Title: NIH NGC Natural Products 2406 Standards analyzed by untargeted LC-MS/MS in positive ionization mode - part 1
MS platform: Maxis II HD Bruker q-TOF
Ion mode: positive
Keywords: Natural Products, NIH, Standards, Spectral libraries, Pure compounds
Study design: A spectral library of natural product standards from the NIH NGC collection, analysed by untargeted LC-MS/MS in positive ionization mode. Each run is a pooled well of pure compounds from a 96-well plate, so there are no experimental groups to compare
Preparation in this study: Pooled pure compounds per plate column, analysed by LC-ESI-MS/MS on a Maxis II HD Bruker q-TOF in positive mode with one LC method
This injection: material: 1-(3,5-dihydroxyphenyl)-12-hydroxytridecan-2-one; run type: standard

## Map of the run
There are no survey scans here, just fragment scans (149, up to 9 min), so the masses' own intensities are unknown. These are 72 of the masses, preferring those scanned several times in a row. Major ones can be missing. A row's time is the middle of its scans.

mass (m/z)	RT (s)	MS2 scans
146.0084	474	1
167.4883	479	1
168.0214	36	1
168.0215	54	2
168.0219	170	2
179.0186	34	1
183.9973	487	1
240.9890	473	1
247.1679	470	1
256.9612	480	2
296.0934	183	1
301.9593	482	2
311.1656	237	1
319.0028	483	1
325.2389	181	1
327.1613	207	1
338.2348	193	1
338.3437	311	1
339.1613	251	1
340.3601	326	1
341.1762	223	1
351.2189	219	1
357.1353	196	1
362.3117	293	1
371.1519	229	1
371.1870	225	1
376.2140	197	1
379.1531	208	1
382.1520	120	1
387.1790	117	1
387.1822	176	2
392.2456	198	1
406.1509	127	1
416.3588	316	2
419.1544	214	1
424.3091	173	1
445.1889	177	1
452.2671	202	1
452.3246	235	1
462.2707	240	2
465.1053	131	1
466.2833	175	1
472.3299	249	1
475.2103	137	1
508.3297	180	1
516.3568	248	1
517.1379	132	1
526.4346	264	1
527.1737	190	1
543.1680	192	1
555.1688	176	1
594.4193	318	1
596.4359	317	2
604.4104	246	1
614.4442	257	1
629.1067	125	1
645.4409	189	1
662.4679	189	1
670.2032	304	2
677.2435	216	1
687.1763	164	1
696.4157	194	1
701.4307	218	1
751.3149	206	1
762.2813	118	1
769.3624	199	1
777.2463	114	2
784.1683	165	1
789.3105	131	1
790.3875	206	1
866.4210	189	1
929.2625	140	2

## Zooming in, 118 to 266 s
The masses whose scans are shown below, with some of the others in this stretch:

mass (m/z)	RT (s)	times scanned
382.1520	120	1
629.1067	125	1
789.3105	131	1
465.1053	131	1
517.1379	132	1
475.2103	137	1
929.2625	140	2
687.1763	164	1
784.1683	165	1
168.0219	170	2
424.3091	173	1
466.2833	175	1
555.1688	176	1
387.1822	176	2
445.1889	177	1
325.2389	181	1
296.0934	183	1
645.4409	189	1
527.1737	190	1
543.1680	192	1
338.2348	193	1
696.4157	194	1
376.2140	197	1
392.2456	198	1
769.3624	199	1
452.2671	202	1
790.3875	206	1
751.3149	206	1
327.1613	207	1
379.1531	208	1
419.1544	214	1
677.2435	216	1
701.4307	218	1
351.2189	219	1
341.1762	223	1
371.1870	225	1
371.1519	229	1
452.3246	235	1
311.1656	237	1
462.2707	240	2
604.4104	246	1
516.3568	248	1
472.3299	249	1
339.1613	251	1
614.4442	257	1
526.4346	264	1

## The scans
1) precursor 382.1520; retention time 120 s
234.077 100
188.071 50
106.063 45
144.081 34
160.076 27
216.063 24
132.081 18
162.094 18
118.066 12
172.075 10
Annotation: [M+H]+ of C18H23NO8; a weak lead is CCC(O)(C(=O)OCc1ccc(N2C(=O)CCC2(O)C(=O)O)cc1)C(C)O or something close to it. Confidence 0.50. Class: Pyrrolidines.
Peak assignments:
- 106.063 = C7H8N+
- 118.066 = C8H8N+
- 132.081 = C9H10N+
- 144.081 = C10H10N+
- 160.076 = C10H10NO+
- 172.075 = C11H10NO+
- 188.071 = C11H10NO2+
- 234.077 = C12H12NO4+
Possible structures for C18H23NO8 [M+H]+ (probability):
- 0.40 CCC(O)(C(=O)OCc1ccc(N2C(=O)CCC2(O)C(=O)O)cc1)C(C)O
- 0.60 none of these

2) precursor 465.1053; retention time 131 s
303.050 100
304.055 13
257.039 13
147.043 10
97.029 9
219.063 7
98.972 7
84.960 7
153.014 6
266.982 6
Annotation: Ion formula C21H21O12+; adduct and structure open. Confidence 0.99. Class: Flavonoids.
Peak assignments:
- 97.029 = C5H5O2+
- 147.043 = C9H7O2+
- 219.063 = C12H11O4+
- 303.050 = C15H11O7+

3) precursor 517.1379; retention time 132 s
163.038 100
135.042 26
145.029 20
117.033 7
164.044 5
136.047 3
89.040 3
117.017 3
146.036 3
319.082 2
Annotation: Isochlorogenic acid A, O=C(C=Cc1ccc(O)c(O)c1)OC1CC(O)(C(=O)O)CC(OC(=O)C=Cc2ccc(O)c(O)c2)C1O or a close isomer (C25H24O12, [M+H]+). Confidence 0.95. Class: Organooxygen compounds.
Peak assignments:
- 117.033 = C8H5O+
- 135.042 = C8H7O2+
- 145.029 = C9H5O2+
- 163.038 = C9H7O3+
Possible structures for C25H24O12 [M+H]+ (probability):
- 0.42 Isochlorogenic acid A, O=C(C=Cc1ccc(O)c(O)c1)OC1CC(O)(C(=O)O)CC(OC(=O)C=Cc2ccc(O)c(O)c2)C1O
- 0.17 3,4-di-O-caffeoylquinic acid, O=C(C=Cc1ccc(O)c(O)c1)OC1CC(O)(C(=O)O)CC(O)C1OC(=O)C=Cc1ccc(O)c(O)c1
- 0.13 Cynarin, O=C(C=Cc1ccc(O)c(O)c1)OC1CC(OC(=O)C=Cc2ccc(O)c(O)c2)(C(=O)O)CC(O)C1O
- 0.06 1,4-Dicaffeoylquinic acid, O=C(C=Cc1ccc(O)c(O)c1)OC1C(O)CC(OC(=O)C=Cc2ccc(O)c(O)c2)(C(=O)O)CC1O
- 0.22 none of these

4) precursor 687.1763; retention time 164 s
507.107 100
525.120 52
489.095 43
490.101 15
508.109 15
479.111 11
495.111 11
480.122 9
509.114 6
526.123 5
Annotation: Ion C36H31O14+, likely [M+H]+ of C36H30O14; structure open. Confidence 0.91. Class: Anthracenes.
Peak assignments:
- 479.111 = C29H19O7+
- 489.095 = C30H17O7+
- 507.107 = C30H19O8+
- 525.120 = C30H21O9+

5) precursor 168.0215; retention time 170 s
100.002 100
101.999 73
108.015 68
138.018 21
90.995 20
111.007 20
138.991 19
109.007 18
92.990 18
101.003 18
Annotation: Probably not a sample metabolite as such: calcium adduct ion, CaC5H8N2O2+. Confidence 0.63.

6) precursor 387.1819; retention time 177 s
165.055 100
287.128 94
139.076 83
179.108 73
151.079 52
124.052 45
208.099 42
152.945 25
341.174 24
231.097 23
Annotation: Ion formula probably C22H27O6+. Confidence 0.78.
Peak assignments:
- 139.076 = C8H11O2+
- 165.055 = C9H9O3+
- 179.108 = C11H15O2+
- 287.128 = C17H19O4+
- 341.174 = C21H25O4+ loss of CH2O2
Possible structures for C22H26O6 [M+H]+ (probability):
- 0.15 COc1ccc(C(=O)C2COC(c3ccc(OC)c(OC)c3)C2C)cc1OC
- 0.09 1,4-bis(3,4-dimethoxyphenyl)-2,3-dimethylbutane-1,4-dione, COc1ccc(C(=O)C(C)C(C)C(=O)c2ccc(OC)c(OC)c2)cc1OC
- 0.04 COc1ccc(C2OC(c3ccc4c(c3OC)OCO4)C(C)C2C)cc1OC
- 0.72 none of these

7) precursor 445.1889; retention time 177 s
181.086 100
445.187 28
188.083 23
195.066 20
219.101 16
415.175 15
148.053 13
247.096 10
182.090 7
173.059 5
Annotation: Ion formula C24H29O8+; adduct and structure open. Confidence 0.96.
Peak assignments:
- 173.059 = C11H9O2+
- 181.086 = C10H13O3+
- 195.066 = C10H11O4+
- 219.101 = C13H15O3+
- 247.096 = C14H15O4+
- 415.175 = C23H27O7+ loss of CH2O
- 445.187 = precursor

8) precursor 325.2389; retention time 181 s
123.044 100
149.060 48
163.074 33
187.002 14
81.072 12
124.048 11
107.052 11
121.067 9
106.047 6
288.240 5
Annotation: Ion formula probably C19H33O4+. Confidence 0.78.
Peak assignments:
- 121.067 = C8H9O+
- 123.044 = C7H7O2+
- 149.060 = C9H9O2+
- 163.074 = C10H11O2+
Possible structures for C19H32O4 [M+H]+ (probability):
- 0.15 5-[(2R,12S)-2,12-dihydroxytridecyl]benzene-1,3-diol, CC(O)CCCCCCCCCC(O)Cc1cc(O)cc(O)c1
- 0.06 5-[(2R,11S)-2,11-dihydroxytridecyl]benzene-1,3-diol, CCC(O)CCCCCCCCC(O)Cc1cc(O)cc(O)c1
- 0.79 none of these

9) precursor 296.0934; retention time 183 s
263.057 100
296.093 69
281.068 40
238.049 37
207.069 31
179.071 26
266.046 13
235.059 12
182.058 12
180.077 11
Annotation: [M+H]+ of C17H13NO4; a weak lead is Piperolactam D, COc1c(OC)c(O)c2c3c(cc4ccccc42)NC(=O)c13 or something close to it. Confidence 0.59. Class: Aristolactams.
Peak assignments:
- 182.058 = C12H8NO+
- 238.049 = C14H8NO3+ loss of C3H6O
- 266.046 = C15H8NO4+ loss of C2H6
- 296.093 = precursor
Possible structures for C17H13NO4 [M+H]+ (probability):
- 0.32 Piperolactam D, COc1c(OC)c(O)c2c3c(cc4ccccc42)NC(=O)c13
- 0.11 COc1c(O)c2c3c(cc4ccccc4c3c1OC)NC2=O
- 0.05 Goniopedaline, COc1c(O)c(OC)c2c3c(cc4ccccc42)NC(=O)c13
- 0.52 none of these

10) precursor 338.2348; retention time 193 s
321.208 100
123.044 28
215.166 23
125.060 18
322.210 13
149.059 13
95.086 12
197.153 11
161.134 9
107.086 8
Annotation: Ion formula probably C19H32NO4+. Confidence 0.54.
Peak assignments:
- 95.086 = C7H11+
- 107.086 = C8H11+
- 123.044 = C7H7O2+
- 125.060 = C7H9O2+
- 149.059 = C9H9O2+
- 161.134 = C12H17+
- 197.153 = C12H21O2+
- 215.166 = C12H23O3+
- 321.208 = C19H29O4+ loss of NH3

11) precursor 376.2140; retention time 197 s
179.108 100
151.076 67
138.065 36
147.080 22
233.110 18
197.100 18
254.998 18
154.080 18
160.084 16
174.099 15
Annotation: Ion formula probably C21H30NO5+. Some main peaks are unassigned, so the spectrum may be mixed.

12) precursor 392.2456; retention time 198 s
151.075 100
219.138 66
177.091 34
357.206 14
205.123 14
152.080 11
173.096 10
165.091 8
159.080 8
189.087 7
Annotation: Ion C22H34NO5+, likely [M+NH4]+ of C22H30O5; structure open. Confidence 0.98.
Peak assignments:
- 151.075 = C9H11O2+
- 159.080 = C11H11O+
- 165.091 = C10H13O2+
- 173.096 = C12H13O+
- 177.091 = C11H13O2+
- 205.123 = C13H17O2+
- 219.138 = C14H19O2+
- 357.206 = C22H29O4+ loss of H2O + NH3

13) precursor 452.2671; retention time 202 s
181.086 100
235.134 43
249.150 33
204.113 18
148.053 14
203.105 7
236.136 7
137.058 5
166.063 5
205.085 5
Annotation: Ion C24H38NO7+, likely [M+NH4]+ of C24H34O7; structure open. Confidence 0.85.
Peak assignments:
- 137.058 = C8H9O2+
- 181.086 = C10H13O3+
- 203.105 = C13H15O2+
- 205.085 = C12H13O3+
- 235.134 = C14H19O3+
- 249.150 = C15H21O3+
Possible structures for C24H34O7 [M+NH4]+ (probability):
- 0.28 2,3-dimethyl-1,4-bis(3,4,5-trimethoxyphenyl)butan-2-ol, COc1cc(CC(C)C(C)(O)Cc2cc(OC)c(OC)c(OC)c2)cc(OC)c1OC
- 0.10 2,3-dimethyl-1,4-bis(3,4,5-trimethoxyphenyl)butan-1-ol, COc1cc(CC(C)C(C)C(O)c2cc(OC)c(OC)c(OC)c2)cc(OC)c1OC
- 0.05 COc1cc(CC(C)C(CO)Cc2cc(OC)c(OC)c(OC)c2)cc(OC)c1OC (in silico)
- 0.57 none of these

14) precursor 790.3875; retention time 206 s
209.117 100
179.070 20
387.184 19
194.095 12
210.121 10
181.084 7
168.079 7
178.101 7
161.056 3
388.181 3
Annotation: [2M+NH4]+ of C22H26O6; a weak lead is COc1cc(C=CC=O)ccc1OC(C)Cc1cc(OC)c(OC)c(OC)c1 or something close to it. This ion alone may not settle the call. Confidence 0.51.
Peak assignments:
- 179.070 = C10H11O3+
- 181.084 = C10H13O3+
- 194.095 = C14H12N+
- 209.117 = C12H17O3+

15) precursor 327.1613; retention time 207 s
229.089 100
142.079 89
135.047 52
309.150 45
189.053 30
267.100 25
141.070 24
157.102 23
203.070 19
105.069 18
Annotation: Ion C20H23O4+, likely [M+H]+ of C20H22O4; structure open. Confidence 0.74.
Peak assignments:
- 105.069 = C8H9+
- 141.070 = C11H9+
- 157.102 = C12H13+
- 189.053 = C11H9O3+
- 203.070 = C12H11O3+
- 267.100 = C17H15O3+ loss of C3H8O
- 309.150 = C20H21O3+ loss of H2O

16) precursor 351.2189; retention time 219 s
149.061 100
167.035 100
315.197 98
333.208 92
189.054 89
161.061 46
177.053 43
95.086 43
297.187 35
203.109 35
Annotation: Likely CC(O)CCCCCCCCCC1Cc2cc(O)cc(O)c2C(=O)O1 or a close isomer (C20H30O5, [M+H]+). Confidence 0.87. Class: Benzene and substituted derivatives.
Peak assignments:
- 95.086 = C7H11+
- 149.061 = C9H9O2+
- 161.061 = C10H9O2+
- 167.035 = C8H7O4+
- 177.053 = C10H9O3+
- 189.054 = C11H9O3+
- 203.109 = C13H15O2+
- 297.187 = C20H25O2+ loss of 3 H2O
- 315.197 = C20H27O3+ loss of 2 H2O
- 333.208 = C20H29O4+ loss of H2O
Possible structures for C20H30O5 [M+H]+ (probability):
- 0.48 CC(O)CCCCCCCCCC1Cc2cc(O)cc(O)c2C(=O)O1
- 0.15 CCCCCC(O)CCCCCC1Cc2cc(O)cc(O)c2C(=O)O1
- 0.13 CCCC(O)CCCCCCCC1Cc2cc(O)cc(O)c2C(=O)O1
- 0.06 CCC(O)CCCCCCCCC1Cc2cc(O)cc(O)c2C(=O)O1
- 0.18 none of these

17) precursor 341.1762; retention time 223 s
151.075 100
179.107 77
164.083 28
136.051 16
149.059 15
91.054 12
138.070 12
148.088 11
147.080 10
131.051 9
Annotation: Ion C21H25O4+, likely [M+H]+ of C21H24O4; structure open. Confidence 0.79.
Peak assignments:
- 91.054 = C7H7+
- 131.051 = C9H7O+
- 147.080 = C10H11O+
- 149.059 = C9H9O2+
- 151.075 = C9H11O2+
- 179.107 = C11H15O2+

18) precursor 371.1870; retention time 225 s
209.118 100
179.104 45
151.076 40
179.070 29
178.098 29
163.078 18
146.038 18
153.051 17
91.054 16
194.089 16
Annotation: Ion formula C22H27O5+; adduct and structure open. Confidence 0.94.
Peak assignments:
- 91.054 = C7H7+
- 151.076 = C9H11O2+
- 179.070 = C10H11O3+
- 209.118 = C12H17O3+

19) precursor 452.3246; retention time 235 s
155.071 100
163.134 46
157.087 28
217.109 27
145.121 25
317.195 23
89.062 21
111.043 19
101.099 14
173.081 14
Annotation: Ion formula C22H46NO8+; adduct and structure open. Confidence 1.00.
Peak assignments:
- 111.043 = C6H7O2+
- 145.121 = C8H17O2+
- 155.071 = C8H11O3+
- 157.087 = C8H13O3+
- 163.134 = C8H19O3+
- 173.081 = C8H13O4+

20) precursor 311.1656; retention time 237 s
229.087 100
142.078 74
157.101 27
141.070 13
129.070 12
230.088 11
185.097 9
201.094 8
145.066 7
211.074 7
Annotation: [M+H]+ of C20H22O3; a weak lead is C=CC1(C)CC(C=C(C)C)Oc2c1c(=O)oc1cccc(C)c21 or something close to it. Confidence 0.62.
Peak assignments:
- 129.070 = C10H9+
- 141.070 = C11H9+
- 145.066 = C10H9O+
- 157.101 = C12H13+
- 185.097 = C13H13O+
- 211.074 = C14H11O2+
- 229.087 = C14H13O3+ loss of C6H10
Possible structures for C20H22O3 [M+H]+ (probability):
- 0.26 C=CC1(C)CC(C=C(C)C)Oc2c1c(=O)oc1cccc(C)c21
- 0.03 Cc1c2c(cc3c4c(c(=O)oc13)CCC4)CCC1(CCCC1)O2 (in silico)
- 0.71 none of these

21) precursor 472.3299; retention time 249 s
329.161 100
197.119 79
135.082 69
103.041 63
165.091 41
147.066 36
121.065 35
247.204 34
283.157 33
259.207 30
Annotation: Ion formula C25H46NO7+; adduct and structure open. Confidence 0.96.
Peak assignments:
- 121.065 = C8H9O+
- 135.082 = C9H11O+
- 147.066 = C6H11O4+
- 165.091 = C10H13O2+
- 197.119 = C11H17O3+
- 247.204 = C17H27O+
- 259.207 = C18H27O+
- 283.157 = C15H23O5+
- 329.161 = C16H25O7+

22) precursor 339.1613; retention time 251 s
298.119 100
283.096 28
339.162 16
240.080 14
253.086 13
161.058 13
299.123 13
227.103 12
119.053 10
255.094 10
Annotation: Ion formula C21H23O4+; adduct and structure open. Confidence 0.98.
Peak assignments:
- 161.058 = C10H9O2+
- 253.086 = C16H13O3+ loss of C5H10O
- 283.096 = C17H15O4+ loss of C4H8
- 339.162 = precursor

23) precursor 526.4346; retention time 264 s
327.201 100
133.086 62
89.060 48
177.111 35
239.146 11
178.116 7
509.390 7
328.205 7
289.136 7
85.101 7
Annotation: Ion C27H60NO8+, likely [M+NH4]+ of C27H56O8; structure open. Confidence 0.94. Class: Organooxygen compounds.
Peak assignments:
- 85.101 = C6H13+
- 327.201 = C14H31O8+
Possible structures for C27H56O8 [M+NH4]+ (probability):
- 0.19 CCCCCCCCCCCCCOCCOCCOCCOCCOCCOCCOCCO
- 0.10 CCCCCCCCCCCC(C)OCCOCCOCCOCCOCCOCCOCCO (in silico)
- 0.71 none of these

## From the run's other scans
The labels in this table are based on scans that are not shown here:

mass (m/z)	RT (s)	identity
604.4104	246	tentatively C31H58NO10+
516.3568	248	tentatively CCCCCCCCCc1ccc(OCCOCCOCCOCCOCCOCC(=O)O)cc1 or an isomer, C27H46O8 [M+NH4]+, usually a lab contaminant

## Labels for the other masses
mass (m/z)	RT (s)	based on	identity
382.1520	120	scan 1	tentatively CCC(O)(C(=O)OCc1ccc(N2C(=O)CCC2(O)C(=O)O)cc1)C(C)O or an isomer, C18H23NO8 [M+H]+
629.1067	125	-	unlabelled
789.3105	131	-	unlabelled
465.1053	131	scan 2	C21H21O12+
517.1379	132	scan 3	Isochlorogenic acid A or an isomer, C25H24O12 [M+H]+
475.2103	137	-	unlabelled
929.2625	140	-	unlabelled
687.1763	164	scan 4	probably C36H30O14 [M+H]+
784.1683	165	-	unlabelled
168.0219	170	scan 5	probably a calcium adduct ion
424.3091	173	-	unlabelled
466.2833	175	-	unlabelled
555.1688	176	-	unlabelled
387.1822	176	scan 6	tentatively C22H27O6+
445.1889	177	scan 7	C24H29O8+
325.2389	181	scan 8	tentatively C19H33O4+
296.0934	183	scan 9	tentatively Piperolactam D or an isomer, C17H13NO4 [M+H]+
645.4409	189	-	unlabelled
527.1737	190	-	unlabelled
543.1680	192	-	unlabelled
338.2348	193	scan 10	tentatively C19H32NO4+
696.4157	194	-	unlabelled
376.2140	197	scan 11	tentatively C21H30NO5+ (the spectrum may be mixed)
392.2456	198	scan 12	probably C22H30O5 [M+NH4]+
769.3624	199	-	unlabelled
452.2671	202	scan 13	probably C24H34O7 [M+NH4]+
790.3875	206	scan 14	tentatively COc1cc(C=CC=O)ccc1OC(C)Cc1cc(OC)c(OC)c(OC)c1 or an isomer, C22H26O6 [2M+NH4]+
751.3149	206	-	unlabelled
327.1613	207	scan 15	probably C20H22O4 [M+H]+
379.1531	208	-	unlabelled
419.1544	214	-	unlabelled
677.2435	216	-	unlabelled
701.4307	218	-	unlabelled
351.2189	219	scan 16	likely CC(O)CCCCCCCCCC1Cc2cc(O)cc(O)c2C(=O)O1 or an isomer, C20H30O5 [M+H]+
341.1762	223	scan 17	probably C21H24O4 [M+H]+
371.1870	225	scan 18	C22H27O5+
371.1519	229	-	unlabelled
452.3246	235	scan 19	C22H46NO8+
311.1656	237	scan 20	tentatively C=CC1(C)CC(C=C(C)C)Oc2c1c(=O)oc1cccc(C)c21 or an isomer, C20H22O3 [M+H]+
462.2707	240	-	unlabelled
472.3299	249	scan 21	C25H46NO7+
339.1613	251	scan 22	C21H23O4+
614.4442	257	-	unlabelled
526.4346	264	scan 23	probably C27H56O8 [M+NH4]+